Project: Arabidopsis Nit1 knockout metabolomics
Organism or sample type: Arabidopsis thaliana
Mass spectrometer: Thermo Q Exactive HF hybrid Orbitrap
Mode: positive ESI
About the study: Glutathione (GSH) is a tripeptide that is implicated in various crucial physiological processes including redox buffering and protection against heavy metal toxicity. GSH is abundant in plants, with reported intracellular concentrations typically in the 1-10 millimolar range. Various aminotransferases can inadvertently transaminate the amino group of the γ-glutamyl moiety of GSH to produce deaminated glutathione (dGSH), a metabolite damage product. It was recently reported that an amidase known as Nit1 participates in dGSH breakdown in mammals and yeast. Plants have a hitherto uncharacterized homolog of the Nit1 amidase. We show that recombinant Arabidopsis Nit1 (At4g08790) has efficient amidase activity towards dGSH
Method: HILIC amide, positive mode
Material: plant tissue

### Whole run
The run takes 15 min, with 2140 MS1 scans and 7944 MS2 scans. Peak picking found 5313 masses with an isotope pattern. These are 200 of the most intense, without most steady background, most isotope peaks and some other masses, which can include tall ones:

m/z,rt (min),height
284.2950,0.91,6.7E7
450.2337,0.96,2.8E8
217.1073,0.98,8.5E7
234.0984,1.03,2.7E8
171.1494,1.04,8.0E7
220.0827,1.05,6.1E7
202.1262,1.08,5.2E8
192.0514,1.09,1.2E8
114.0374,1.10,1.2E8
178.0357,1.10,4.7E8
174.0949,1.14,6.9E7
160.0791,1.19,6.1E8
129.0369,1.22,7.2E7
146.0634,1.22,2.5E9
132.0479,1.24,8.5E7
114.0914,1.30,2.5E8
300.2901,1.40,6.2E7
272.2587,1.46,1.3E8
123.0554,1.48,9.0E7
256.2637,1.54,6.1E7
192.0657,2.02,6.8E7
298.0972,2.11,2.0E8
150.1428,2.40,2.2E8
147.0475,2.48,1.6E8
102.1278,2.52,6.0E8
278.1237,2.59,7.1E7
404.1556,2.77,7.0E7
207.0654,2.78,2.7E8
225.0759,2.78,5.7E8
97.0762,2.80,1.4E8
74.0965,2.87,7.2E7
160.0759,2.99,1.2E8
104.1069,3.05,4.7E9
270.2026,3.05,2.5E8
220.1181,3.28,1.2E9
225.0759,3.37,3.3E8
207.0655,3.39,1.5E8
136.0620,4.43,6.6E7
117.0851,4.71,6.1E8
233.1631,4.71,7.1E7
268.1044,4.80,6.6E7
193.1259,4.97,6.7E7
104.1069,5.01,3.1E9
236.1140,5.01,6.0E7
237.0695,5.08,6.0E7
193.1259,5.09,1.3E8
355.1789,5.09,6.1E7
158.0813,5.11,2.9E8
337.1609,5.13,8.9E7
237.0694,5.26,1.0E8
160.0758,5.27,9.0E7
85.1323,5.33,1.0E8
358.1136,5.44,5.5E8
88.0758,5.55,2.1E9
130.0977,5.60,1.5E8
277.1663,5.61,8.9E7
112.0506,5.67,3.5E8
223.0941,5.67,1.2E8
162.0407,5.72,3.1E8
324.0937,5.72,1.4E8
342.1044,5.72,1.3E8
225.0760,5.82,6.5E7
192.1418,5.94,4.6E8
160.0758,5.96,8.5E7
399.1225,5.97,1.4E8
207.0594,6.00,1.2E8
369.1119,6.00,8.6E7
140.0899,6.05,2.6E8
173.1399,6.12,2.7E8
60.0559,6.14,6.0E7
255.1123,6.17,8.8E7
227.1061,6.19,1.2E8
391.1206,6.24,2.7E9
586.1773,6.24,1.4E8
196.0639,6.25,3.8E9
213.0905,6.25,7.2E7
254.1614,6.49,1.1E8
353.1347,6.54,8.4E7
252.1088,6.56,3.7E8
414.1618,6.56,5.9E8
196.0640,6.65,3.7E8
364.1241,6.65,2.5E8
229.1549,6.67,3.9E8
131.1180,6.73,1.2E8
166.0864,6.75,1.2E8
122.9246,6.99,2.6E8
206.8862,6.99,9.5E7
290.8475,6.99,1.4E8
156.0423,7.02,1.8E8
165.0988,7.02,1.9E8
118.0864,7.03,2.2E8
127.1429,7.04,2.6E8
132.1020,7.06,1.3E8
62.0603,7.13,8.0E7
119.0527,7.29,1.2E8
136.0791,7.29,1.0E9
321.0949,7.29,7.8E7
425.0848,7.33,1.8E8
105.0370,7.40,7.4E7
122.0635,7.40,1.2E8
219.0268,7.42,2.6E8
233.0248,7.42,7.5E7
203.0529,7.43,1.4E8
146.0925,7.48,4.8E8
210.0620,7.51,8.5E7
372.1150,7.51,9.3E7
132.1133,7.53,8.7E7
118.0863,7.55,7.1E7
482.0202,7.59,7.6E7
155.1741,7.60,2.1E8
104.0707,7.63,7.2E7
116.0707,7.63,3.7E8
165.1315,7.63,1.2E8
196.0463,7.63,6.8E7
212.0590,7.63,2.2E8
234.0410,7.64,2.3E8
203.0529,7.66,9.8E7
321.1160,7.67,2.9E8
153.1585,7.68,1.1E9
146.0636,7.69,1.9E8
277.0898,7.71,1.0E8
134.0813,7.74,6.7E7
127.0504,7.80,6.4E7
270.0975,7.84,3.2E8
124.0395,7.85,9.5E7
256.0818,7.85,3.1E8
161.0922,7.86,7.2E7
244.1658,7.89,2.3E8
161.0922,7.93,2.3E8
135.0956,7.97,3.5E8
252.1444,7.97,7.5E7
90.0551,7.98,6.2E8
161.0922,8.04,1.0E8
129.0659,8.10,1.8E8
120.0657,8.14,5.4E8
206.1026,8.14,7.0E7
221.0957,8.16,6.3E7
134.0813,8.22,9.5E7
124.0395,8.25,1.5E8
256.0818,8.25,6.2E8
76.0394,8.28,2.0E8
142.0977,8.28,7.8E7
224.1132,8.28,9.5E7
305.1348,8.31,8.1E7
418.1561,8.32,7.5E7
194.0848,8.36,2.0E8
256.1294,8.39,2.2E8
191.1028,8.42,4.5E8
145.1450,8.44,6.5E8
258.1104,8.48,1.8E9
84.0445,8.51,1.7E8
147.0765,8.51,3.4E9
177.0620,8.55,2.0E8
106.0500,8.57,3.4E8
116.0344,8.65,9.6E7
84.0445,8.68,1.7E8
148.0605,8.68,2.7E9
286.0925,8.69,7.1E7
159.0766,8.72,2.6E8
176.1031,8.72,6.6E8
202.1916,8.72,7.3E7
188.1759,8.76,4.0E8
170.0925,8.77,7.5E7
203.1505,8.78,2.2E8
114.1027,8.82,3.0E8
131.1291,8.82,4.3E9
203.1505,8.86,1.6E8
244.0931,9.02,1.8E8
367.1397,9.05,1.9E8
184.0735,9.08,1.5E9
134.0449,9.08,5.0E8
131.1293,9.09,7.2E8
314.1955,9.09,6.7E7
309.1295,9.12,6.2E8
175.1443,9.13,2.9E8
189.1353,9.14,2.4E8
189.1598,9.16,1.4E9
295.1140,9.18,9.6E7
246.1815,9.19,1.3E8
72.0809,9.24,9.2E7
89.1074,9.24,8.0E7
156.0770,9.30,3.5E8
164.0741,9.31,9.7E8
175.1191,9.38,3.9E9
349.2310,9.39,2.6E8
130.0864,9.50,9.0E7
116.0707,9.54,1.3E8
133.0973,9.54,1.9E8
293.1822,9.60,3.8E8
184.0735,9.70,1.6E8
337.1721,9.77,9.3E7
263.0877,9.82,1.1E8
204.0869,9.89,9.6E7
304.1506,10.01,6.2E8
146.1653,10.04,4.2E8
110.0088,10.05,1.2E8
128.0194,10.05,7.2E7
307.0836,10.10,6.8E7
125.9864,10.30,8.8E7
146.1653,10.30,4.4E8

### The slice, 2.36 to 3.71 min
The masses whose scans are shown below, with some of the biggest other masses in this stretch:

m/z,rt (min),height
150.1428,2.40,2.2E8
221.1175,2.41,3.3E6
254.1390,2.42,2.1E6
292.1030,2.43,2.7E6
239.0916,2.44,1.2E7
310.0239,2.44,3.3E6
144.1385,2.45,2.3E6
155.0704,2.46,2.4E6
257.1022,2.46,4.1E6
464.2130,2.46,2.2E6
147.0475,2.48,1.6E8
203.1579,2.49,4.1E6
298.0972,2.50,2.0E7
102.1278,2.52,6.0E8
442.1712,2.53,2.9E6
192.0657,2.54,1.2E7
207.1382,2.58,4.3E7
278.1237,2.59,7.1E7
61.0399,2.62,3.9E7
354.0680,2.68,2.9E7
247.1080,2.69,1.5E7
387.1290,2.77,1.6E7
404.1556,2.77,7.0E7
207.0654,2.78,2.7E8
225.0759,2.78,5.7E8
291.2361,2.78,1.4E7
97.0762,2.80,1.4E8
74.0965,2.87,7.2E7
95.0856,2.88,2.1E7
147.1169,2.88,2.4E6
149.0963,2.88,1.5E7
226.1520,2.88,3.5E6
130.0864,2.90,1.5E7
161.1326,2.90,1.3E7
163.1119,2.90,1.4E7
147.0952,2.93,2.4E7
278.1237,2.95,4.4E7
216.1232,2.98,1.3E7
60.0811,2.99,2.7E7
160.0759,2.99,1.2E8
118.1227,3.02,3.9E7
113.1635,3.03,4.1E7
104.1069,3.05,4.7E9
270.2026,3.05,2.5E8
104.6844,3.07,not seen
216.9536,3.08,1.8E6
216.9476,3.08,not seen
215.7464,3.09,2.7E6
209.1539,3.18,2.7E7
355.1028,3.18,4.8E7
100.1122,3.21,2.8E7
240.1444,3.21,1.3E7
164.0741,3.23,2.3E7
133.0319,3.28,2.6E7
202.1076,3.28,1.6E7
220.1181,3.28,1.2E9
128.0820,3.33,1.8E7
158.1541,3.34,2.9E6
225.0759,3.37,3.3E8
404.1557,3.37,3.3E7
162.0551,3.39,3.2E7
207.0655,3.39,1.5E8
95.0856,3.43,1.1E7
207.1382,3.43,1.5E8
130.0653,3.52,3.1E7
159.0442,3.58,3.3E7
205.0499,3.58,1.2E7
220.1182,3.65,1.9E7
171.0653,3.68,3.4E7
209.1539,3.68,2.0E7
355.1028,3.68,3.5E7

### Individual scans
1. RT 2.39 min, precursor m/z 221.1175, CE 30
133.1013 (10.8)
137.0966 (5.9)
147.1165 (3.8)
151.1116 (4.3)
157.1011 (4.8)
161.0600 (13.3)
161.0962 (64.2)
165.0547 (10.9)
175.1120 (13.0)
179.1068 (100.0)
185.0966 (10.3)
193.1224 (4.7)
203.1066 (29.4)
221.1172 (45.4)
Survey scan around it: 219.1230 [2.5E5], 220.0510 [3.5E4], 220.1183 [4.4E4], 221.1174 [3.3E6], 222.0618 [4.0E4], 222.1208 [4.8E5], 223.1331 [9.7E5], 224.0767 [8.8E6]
The ion is C13H17O3+.
Fragment ions:
  133.1013 = C10H13+ (C3H4O3 lost)
  137.0966 = C9H13O+ (C4H4O2 lost)
  151.1116 = C10H15O+ (C3H2O2 lost)
  157.1011 = C12H13+ (CH2O2 + H2O lost)
  161.0600 = C10H9O2+ (C3H8O lost)
  161.0962 = C11H13O+ (C2H4O2 lost)
  165.0547 = C9H9O3+ (C4H8 lost)
  175.1120 = C12H15O+ (CH2O2 lost)
  179.1068 = C11H15O2+ (C2H2O lost)
  185.0966 = C13H13O+ (2 H2O lost)
  193.1224 = C12H17O2+ (CO lost)
  203.1066 = C13H15O2+ (H2O lost)
  221.1172 = C13H17O3+ (precursor)

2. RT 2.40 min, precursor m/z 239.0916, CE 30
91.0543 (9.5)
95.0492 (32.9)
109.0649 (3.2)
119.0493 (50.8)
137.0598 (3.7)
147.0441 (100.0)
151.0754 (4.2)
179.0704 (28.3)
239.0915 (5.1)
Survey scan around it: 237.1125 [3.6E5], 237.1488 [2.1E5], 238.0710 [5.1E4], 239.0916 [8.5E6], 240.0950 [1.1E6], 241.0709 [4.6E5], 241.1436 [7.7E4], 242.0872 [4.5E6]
The ion is C12H15O5+.
Fragment ions:
  91.0543 = C7H7+
  95.0492 = C6H7O+
  119.0493 = C8H7O+
  147.0441 = C9H7O2+ (C3H8O3 lost)
  151.0754 = C9H11O2+ (C3H4O3 lost)
  179.0704 = C10H11O3+ (C2H4O2 lost)
  239.0915 = C12H15O5+ (precursor)

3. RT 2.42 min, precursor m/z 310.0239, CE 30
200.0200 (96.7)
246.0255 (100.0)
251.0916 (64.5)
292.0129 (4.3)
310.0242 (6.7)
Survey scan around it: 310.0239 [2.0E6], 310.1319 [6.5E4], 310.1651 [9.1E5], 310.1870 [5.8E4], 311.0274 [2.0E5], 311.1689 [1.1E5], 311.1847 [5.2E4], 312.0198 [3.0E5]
Likely formula C10H15NO4S3 ([M+H]+, ion C10H16NO4S3+).
Fragment ions:
  200.0200 = C8H10NOS2+
  246.0255 = C9H12NO3S2+ (CH4OS lost)
  292.0129 = C10H14NO3S3+ (H2O lost)
  310.0242 = C10H16NO4S3+ (precursor)

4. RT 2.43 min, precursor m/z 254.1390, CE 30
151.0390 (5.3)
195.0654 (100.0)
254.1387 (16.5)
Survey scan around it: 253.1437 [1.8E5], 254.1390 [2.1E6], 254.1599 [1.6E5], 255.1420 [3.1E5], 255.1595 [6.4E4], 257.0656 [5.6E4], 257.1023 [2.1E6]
Likely formula C13H20NO4 ([M]+, ion C13H20NO4+).
Fragment ions:
  151.0390 = C8H7O3+
  195.0654 = C10H11O4+ (C3H9N lost)
  254.1387 = C13H20NO4+ (precursor)
Candidates for C13H20NO4 [M]+, with the chance of each:
  2-(4-hydroxy-3-methoxybenzoyl)oxyethyl-trimethylazanium, COc1cc(C(=O)OCC[N+](C)(C)C)ccc1O (in silico) 0.15
  something else 0.85

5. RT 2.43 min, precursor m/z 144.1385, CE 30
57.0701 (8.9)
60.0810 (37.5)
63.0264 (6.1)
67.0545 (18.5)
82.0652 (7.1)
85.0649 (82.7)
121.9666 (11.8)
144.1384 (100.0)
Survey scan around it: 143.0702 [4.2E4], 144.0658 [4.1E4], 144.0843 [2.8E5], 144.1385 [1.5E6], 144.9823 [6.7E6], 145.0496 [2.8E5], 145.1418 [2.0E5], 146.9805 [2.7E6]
The ion is C8H18NO+.
Fragment ions:
  57.0701 = C4H9+ (C4H9NO lost)
  60.0810 = C3H10N+ (C5H8O lost)
  67.0545 = C5H7+
  82.0652 = C5H8N+
  85.0649 = C5H9O+ (C3H9N lost)
  144.1384 = C8H18NO+ (precursor)
Candidates for C8H18NO [M]+, with the chance of each:
  trimethyl(5-oxopentyl)azanium, C[N+](C)(C)CCCCC=O 0.10
  N,N,N-trimethyl-N-(4-oxopentyl)ammonium, CC(=O)CCC[N+](C)(C)C 0.06
  CC(CC=O)C[N+](C)(C)C (in silico) 0.03
  something else 0.81

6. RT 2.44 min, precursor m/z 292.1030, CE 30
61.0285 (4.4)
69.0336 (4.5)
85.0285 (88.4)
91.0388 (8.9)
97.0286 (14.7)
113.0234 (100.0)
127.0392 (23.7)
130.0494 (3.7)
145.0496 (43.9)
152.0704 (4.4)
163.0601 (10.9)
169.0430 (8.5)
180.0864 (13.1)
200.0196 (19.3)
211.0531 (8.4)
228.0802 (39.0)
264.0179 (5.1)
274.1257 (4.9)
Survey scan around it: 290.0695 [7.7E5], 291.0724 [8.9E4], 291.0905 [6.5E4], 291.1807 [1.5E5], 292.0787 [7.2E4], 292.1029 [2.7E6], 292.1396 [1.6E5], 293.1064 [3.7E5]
Likely formula C11H14O8 ([M+NH4]+, ion C11H18NO8+). Likely class: Organooxygen compounds.
Fragment ions:
  61.0285 = C2H5O2+
  69.0336 = C4H5O+
  85.0285 = C4H5O2+
  91.0388 = C3H7O3+
  97.0286 = C5H5O2+
  113.0234 = C5H5O3+
  127.0392 = C6H7O3+
  145.0496 = C6H9O4+
  152.0704 = C8H10NO2+
  163.0601 = C6H11O5+
  180.0864 = C6H14NO5+
Candidates for C11H14O8 [M+NH4]+, with the chance of each:
  O=C(OC1OC(CO)C(O)C(O)C1O)c1ccco1 (in silico) 0.14
  Erigeroside, O=c1ccocc1OC1OC(CO)C(O)C(O)C1O 0.11
  something else 0.75

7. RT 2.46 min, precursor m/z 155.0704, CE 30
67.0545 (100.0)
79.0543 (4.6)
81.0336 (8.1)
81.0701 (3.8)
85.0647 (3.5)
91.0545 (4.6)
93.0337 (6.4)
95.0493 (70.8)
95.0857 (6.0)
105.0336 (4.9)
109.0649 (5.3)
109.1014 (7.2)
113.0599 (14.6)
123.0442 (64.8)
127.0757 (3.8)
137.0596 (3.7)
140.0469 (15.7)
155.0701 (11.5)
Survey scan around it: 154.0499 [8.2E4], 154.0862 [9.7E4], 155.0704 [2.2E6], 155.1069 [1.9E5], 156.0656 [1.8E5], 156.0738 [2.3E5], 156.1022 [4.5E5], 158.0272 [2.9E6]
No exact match. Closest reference: Vanylglycol, COc1cc(C(O)CO)ccc1O ([M+H-H2O]+ 167.0703), shifted by -12.0000 (-C). Ion formula C8H11O3+. Treat the relationship as a lead only.
Fragment ions:
  67.0545 = C5H7+ (C3H4O3 lost)
  79.0543 = C6H7+ (C2H4O3 lost)
  81.0336 = C5H5O+ (C3H6O2 lost)
  91.0545 = C7H7+ (CH2O2 + H2O lost)
  93.0337 = C6H5O+ (C2H6O2 lost)
  95.0493 = C6H7O+ (C2H4O2 lost)
  109.0649 = C7H9O+ (CH2O2 lost)
  113.0599 = C6H9O2+ (C2H2O lost)
  123.0442 = C7H7O2+ (CH4O lost)
  137.0596 = C8H9O2+ (H2O lost)
  155.0701 = C8H11O3+ (precursor)

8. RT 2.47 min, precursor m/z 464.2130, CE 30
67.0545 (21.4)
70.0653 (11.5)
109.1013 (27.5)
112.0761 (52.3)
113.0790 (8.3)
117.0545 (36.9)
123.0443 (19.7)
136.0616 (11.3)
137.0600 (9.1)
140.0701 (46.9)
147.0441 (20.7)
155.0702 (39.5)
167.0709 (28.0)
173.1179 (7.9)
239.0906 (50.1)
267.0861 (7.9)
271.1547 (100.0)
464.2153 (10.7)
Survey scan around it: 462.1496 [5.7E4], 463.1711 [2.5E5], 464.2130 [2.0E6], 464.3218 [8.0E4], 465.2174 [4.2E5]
Ion formula probably C20H34NO11+.
Fragment ions:
  67.0545 = C5H7+
  109.1013 = C8H13+
  117.0545 = C5H9O3+
  123.0443 = C7H7O2+
  137.0600 = C8H9O2+
  147.0441 = C9H7O2+
  155.0702 = C8H11O3+
  167.0709 = C9H11O3+
  173.1179 = C9H17O3+
  271.1547 = C14H23O5+
  464.2153 = C20H34NO11+ (precursor)

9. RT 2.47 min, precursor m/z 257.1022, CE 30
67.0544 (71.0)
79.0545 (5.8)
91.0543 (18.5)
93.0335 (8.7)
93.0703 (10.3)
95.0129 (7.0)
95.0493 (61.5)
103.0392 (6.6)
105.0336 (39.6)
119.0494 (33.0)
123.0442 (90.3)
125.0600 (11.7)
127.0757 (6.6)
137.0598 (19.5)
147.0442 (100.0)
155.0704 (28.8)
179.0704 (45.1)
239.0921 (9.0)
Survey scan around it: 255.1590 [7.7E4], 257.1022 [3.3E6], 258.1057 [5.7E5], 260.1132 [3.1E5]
The ion is C12H17O6+.
Fragment ions:
  67.0544 = C5H7+
  79.0545 = C6H7+
  91.0543 = C7H7+
  93.0335 = C6H5O+
  93.0703 = C7H9+
  95.0129 = C5H3O2+
  95.0493 = C6H7O+
  103.0392 = C4H7O3+
  105.0336 = C7H5O+
  119.0494 = C8H7O+
  123.0442 = C7H7O2+
  125.0600 = C7H9O2+
  127.0757 = C7H11O2+
  137.0598 = C8H9O2+
  147.0442 = C9H7O2+
  155.0704 = C8H11O3+
  179.0704 = C10H11O3+ (C2H6O3 lost)
  239.0921 = C12H15O5+ (H2O lost)
Candidates for C12H16O6 [M+H]+, with the chance of each:
  C=C(OC1CC(C(=O)OC)=CCC1O)C(=O)OC 0.15
  COC(=O)C1=CC2OC(C)(C(=O)OC)OC2CC1 0.09
  something else 0.76

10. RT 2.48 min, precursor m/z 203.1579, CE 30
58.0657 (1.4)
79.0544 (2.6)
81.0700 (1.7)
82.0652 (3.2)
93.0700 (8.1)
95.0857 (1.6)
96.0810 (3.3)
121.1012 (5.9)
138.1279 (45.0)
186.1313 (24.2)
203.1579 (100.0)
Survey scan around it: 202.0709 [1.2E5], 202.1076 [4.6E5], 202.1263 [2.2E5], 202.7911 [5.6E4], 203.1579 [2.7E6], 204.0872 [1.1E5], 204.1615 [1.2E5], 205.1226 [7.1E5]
The ion is C10H23N2S+.
Fragment ions:
  79.0544 = C6H7+
  82.0652 = C5H8N+
  93.0700 = C7H9+
  96.0810 = C6H10N+
  138.1279 = C9H16N+
  186.1313 = C10H20NS+ (NH3 lost)
  203.1579 = C10H23N2S+ (precursor)

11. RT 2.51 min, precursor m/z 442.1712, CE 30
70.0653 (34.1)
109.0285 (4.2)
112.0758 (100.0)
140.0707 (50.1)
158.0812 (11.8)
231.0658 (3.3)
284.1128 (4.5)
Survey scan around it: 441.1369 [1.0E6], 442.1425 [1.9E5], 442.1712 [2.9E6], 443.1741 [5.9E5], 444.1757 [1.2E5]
The ion is C20H28NO10+.
Fragment ions:
  70.0653 = C4H8N+
  109.0285 = C6H5O2+
  112.0758 = C6H10NO+
  140.0707 = C7H10NO2+
  158.0812 = C7H12NO3+
  284.1128 = C13H18NO6+

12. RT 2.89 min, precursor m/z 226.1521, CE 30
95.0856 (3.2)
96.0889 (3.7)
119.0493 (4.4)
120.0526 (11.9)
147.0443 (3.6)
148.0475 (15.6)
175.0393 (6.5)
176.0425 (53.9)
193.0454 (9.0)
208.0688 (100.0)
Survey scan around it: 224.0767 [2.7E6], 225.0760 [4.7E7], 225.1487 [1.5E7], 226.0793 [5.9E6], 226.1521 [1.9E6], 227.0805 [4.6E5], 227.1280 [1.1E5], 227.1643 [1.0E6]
The ion is C13H21O3+. What was isolated is the M+1 isotope of that ion. The spectrum may be mixed.

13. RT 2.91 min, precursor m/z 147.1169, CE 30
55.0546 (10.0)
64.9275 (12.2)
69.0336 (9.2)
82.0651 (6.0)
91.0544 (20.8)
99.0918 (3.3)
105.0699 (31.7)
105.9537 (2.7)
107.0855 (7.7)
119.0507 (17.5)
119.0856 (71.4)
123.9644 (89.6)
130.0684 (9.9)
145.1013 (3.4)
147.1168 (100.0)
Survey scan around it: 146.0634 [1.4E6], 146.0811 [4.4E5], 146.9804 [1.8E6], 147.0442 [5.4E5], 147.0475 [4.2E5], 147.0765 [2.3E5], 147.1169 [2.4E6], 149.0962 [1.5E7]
Ion formula probably C11H15+. The spectrum may be mixed.

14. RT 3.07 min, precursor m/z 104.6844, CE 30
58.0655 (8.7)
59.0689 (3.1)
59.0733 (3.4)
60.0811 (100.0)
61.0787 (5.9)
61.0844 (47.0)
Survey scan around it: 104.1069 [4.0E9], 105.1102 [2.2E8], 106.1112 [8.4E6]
Unassigned.

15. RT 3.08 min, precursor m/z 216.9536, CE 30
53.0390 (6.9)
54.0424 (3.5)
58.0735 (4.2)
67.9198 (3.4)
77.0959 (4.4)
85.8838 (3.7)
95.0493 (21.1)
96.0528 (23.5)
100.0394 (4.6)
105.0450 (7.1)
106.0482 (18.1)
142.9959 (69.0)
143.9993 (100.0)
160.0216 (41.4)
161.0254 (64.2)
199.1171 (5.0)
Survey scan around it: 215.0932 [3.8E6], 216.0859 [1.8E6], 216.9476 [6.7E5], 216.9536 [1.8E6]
No confident match or formula.

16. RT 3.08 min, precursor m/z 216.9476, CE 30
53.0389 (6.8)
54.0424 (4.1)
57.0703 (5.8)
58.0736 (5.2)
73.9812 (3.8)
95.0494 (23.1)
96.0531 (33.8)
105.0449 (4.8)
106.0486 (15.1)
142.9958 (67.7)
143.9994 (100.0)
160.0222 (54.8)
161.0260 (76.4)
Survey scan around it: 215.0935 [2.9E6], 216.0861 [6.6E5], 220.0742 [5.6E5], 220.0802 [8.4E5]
Unknown.

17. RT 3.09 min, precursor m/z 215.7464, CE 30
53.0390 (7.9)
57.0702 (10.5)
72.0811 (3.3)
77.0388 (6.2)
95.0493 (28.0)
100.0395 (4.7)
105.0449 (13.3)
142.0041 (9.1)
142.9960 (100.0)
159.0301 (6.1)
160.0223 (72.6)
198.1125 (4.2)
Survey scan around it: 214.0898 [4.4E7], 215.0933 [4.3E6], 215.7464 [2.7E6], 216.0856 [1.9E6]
Unassigned.

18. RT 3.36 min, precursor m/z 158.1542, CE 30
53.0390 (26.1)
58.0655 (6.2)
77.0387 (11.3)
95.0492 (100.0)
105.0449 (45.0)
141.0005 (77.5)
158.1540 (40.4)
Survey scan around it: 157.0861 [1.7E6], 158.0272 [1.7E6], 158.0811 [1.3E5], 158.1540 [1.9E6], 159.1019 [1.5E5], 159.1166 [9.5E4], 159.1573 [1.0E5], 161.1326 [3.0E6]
Ion formula probably C9H20NO+. This spectrum alone may not be enough to confirm it. Some main peaks are unassigned, so the spectrum may be mixed.

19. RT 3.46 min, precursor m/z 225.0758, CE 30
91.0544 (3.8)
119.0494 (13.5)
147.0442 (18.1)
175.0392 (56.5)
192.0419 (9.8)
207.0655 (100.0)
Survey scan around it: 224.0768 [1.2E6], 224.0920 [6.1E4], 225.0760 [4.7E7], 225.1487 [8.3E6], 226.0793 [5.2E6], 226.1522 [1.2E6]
Sinapic acid, C11H12O5, [M+H]+, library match (level 2). SMILES COc1cc(C=CC(=O)O)cc(OC)c1O.
Fragment ions:
  91.0544 = C7H7+ benzyl/tropylium
  119.0494 = C8H7O+
  147.0442 = C9H7O2+ coumaroyl acylium
  175.0392 = C10H7O3+
  207.0655 = C11H11O4+ (H2O lost)

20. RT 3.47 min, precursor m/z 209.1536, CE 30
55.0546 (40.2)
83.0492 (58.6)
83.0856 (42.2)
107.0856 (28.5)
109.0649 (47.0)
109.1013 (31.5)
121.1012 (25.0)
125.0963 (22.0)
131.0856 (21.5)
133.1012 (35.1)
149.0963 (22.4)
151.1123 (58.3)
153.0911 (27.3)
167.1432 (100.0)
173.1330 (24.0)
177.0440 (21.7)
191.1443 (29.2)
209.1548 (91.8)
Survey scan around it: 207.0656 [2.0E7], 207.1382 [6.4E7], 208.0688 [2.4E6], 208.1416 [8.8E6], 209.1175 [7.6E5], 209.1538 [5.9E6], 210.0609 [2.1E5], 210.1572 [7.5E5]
The ion is C13H21O2+.
Fragment ions:
  55.0546 = C4H7+
  83.0492 = C5H7O+
  83.0856 = C6H11+
  107.0856 = C8H11+
  109.0649 = C7H9O+
  109.1013 = C8H13+
  121.1012 = C9H13+ (C4H8O2 lost)
  125.0963 = C8H13O+ (C5H8O lost)
  131.0856 = C10H11+
  133.1012 = C10H13+ (C3H8O2 lost)
  149.0963 = C10H13O+ (C3H8O lost)
  151.1123 = C10H15O+ (C3H6O lost)
  153.0911 = C9H13O2+ (C4H8 lost)
  167.1432 = C11H19O+ (C2H2O lost)
  173.1330 = C13H17+ (2 H2O lost)
  209.1548 = C13H21O2+ (precursor)

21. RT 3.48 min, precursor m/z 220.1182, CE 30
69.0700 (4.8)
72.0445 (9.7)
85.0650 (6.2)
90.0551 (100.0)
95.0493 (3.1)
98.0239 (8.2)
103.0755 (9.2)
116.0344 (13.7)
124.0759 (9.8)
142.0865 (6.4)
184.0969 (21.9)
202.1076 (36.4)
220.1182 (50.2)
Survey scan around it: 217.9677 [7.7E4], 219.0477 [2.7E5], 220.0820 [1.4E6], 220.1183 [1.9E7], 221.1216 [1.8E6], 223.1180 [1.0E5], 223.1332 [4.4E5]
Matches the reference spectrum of pantothenic acid. Formula C9H17NO5, ion [M+H]+, structure CC(C)(CO)C(O)C(=O)NCCC(=O)O.
Fragment ions:
  69.0700 = C5H9+
  72.0445 = C3H6NO+
  85.0650 = C5H9O+
  90.0551 = C3H8NO2+
  95.0493 = C6H7O+
  98.0239 = C4H4NO2+
  103.0755 = C5H11O2+ from *C(O)C(C)(C)CO
  116.0344 = C4H6NO3+ from *C(=O)NCCC(=O)O
  124.0759 = C7H10NO+
  142.0865 = C7H12NO2+ (C2H6O3 lost)
  184.0969 = C9H14NO3+ (2 H2O lost)
  202.1076 = C9H16NO4+ (H2O lost)
  220.1182 = C9H18NO5+ (precursor)

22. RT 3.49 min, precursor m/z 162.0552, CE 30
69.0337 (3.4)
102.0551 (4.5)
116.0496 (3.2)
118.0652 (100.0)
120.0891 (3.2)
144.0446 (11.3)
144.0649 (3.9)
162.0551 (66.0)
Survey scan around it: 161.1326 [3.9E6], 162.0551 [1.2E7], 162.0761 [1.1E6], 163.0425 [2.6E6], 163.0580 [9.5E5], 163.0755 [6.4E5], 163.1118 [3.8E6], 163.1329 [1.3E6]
[M+H]+, C9H7NO2, O=C(O)c1c[nH]c2ccccc12, Indole-3-carboxylic acid [level 2].
Fragment ions:
  116.0496 = C8H6N+ (CH2O2 lost)
  118.0652 = C8H8N+ (CO2 lost)
  144.0446 = C9H6NO+ (H2O lost)
  162.0551 = C9H8NO2+ (precursor)

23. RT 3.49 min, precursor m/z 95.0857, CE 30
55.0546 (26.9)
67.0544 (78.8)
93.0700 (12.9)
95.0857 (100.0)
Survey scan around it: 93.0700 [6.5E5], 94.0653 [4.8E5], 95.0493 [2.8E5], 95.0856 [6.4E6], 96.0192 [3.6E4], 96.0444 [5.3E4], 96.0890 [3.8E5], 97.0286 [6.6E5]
The ion is C7H11+.
Fragment ions:
  55.0546 = C4H7+ (C3H4 lost)
  67.0544 = C5H7+ (C2H4 lost)
  95.0857 = C7H11+ (precursor)

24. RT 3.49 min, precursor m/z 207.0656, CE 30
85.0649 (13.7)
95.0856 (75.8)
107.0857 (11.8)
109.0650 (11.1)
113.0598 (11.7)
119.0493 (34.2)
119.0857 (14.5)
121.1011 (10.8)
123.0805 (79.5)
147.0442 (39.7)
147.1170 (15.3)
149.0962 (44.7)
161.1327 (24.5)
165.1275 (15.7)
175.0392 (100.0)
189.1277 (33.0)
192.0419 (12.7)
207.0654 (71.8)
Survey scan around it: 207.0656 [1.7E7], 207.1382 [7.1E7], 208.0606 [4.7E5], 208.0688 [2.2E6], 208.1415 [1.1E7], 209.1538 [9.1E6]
Elutes with scan 19, and together they fit one molecule, C11H12O5, as [M+H]+ there and [M+H-H2O]+ here. That would make the ion C11H11O4+.
Fragment ions:
  107.0857 = C8H11+ (C3O4 lost)
  109.0650 = C7H9O+ (C4H2O3 lost)
  119.0493 = C8H7O+ (C3H4O3 lost)
  119.0857 = C9H11+ (C2O4 lost)
  123.0805 = C8H11O+ (C3O3 lost)
  147.0442 = C9H7O2+ (C2H4O2 lost)
  175.0392 = C10H7O3+ (CH4O lost)
  192.0419 = C10H8O4+•
  207.0654 = C11H11O4+ (precursor)

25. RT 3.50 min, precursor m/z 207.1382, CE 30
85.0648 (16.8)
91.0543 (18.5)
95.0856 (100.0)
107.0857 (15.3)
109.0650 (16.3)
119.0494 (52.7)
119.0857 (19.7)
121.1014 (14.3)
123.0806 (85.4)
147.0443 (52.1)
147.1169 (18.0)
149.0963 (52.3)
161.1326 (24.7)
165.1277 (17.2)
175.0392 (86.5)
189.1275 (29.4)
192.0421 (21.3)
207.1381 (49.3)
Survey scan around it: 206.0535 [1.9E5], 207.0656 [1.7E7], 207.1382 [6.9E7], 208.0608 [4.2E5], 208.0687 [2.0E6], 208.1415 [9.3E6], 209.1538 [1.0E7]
The ion is C13H19O2+. May be an in-source fragment.
Fragment ions:
  85.0648 = C5H9O+
  91.0543 = C7H7+
  95.0856 = C7H11+
  107.0857 = C8H11+
  109.0650 = C7H9O+ (C6H10O lost)
  119.0494 = C8H7O+ (C5H12O lost)
  119.0857 = C9H11+ (C4H8O2 lost)
  121.1014 = C9H13+ (C4H6O2 lost)
  123.0806 = C8H11O+ (C5H8O lost)
  147.1169 = C11H15+ (C2H4O2 lost)
  149.0963 = C10H13O+ (C3H6O lost)
  161.1326 = C12H17+ (CH2O2 lost)
  165.1277 = C11H17O+ (C2H2O lost)
  189.1275 = C13H17O+ (H2O lost)
  207.1381 = C13H19O2+ (precursor)

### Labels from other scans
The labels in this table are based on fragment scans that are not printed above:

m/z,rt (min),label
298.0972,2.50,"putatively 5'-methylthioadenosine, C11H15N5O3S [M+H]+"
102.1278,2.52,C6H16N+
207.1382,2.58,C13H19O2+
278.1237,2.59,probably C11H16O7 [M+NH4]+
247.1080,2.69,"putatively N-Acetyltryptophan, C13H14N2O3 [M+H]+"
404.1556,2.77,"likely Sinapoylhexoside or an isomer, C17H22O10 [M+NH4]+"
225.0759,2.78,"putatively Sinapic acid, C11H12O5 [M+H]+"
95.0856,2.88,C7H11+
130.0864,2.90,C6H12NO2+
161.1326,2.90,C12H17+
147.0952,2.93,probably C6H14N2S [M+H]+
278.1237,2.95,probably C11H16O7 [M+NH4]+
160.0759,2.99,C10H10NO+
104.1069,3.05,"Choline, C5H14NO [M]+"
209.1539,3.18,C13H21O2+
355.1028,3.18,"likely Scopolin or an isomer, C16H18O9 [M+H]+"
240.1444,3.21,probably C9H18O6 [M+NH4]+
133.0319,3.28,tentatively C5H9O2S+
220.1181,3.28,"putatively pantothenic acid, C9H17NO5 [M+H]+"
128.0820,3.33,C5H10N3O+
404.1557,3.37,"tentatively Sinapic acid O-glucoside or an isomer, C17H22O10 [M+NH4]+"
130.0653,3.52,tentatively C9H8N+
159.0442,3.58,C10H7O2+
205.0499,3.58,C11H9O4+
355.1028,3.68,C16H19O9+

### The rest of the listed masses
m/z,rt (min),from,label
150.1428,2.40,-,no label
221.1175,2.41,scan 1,C13H17O3+
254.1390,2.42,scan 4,probably C13H20NO4 [M]+
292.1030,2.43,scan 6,probably C11H14O8 [M+NH4]+
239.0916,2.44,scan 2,C12H15O5+
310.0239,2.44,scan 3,probably C10H15NO4S3 [M+H]+
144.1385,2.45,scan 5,C8H18NO+
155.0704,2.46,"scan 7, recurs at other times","C8H11O3+ (perhaps background, or a peak's tail)"
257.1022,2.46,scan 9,C12H17O6+
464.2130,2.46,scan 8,tentatively C20H34NO11+
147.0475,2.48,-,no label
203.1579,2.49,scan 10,C10H23N2S+
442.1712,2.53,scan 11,C20H28NO10+
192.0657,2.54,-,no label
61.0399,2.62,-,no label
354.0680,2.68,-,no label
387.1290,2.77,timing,probably [M+H]+ of the molecule that gives 404.1556 (likely Sinapoylhexoside or an isomer)
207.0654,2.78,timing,probably [M+H-H2O]+ of the molecule that gives 225.0759 (putatively Sinapic acid)
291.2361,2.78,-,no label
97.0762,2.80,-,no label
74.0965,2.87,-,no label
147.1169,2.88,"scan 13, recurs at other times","tentatively C11H15+ (the spectrum may be mixed) (perhaps background, or a peak's tail)"
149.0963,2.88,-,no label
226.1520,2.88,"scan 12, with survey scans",probably an isotope peak of 225.1487
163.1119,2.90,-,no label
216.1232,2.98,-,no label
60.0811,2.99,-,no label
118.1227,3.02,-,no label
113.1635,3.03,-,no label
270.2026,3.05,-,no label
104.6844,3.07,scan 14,no label
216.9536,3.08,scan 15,no label
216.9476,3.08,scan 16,no label
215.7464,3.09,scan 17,no label
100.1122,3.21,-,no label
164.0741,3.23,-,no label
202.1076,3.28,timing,probably [M+H-H2O]+ of the molecule that gives 220.1181 (putatively pantothenic acid)
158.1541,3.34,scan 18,tentatively C9H20NO+ (the spectrum may be mixed)
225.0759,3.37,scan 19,"putatively Sinapic acid, C11H12O5 [M+H]+"
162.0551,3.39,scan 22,"putatively Indole-3-carboxylic acid, C9H7NO2 [M+H]+"
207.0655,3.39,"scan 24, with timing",probably [M+H-H2O]+ of the molecule that gives 225.0759 (putatively Sinapic acid)
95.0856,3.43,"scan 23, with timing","C7H11+, probably an in-source fragment of the molecule that gives 207.1382 (C13H19O2+)"
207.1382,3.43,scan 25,C13H19O2+
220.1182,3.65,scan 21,"putatively pantothenic acid, C9H17NO5 [M+H]+"
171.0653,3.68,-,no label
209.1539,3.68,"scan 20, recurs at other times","C13H21O2+ (perhaps background, or a peak's tail)"

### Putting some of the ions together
- At 2.77 min, 2 masses probably come from one molecule, likely Sinapoylhexoside or an isomer (C17H22O10): 404.1556 [M+NH4]+ and 387.1290 [M+H]+.
- At 2.78 min, 2 masses probably come from one molecule, putatively Sinapic acid (C11H12O5): 225.0759 [M+H]+ and 207.0654 [M+H-H2O]+.
- At 3.28 min, 2 masses probably come from one molecule, putatively pantothenic acid (C9H17NO5): 220.1181 [M+H]+ and 202.1076 [M+H-H2O]+.
- At 3.37 min, 2 masses probably come from one molecule, putatively Sinapic acid (C11H12O5): 225.0759 [M+H]+ and 207.0655 [M+H-H2O]+.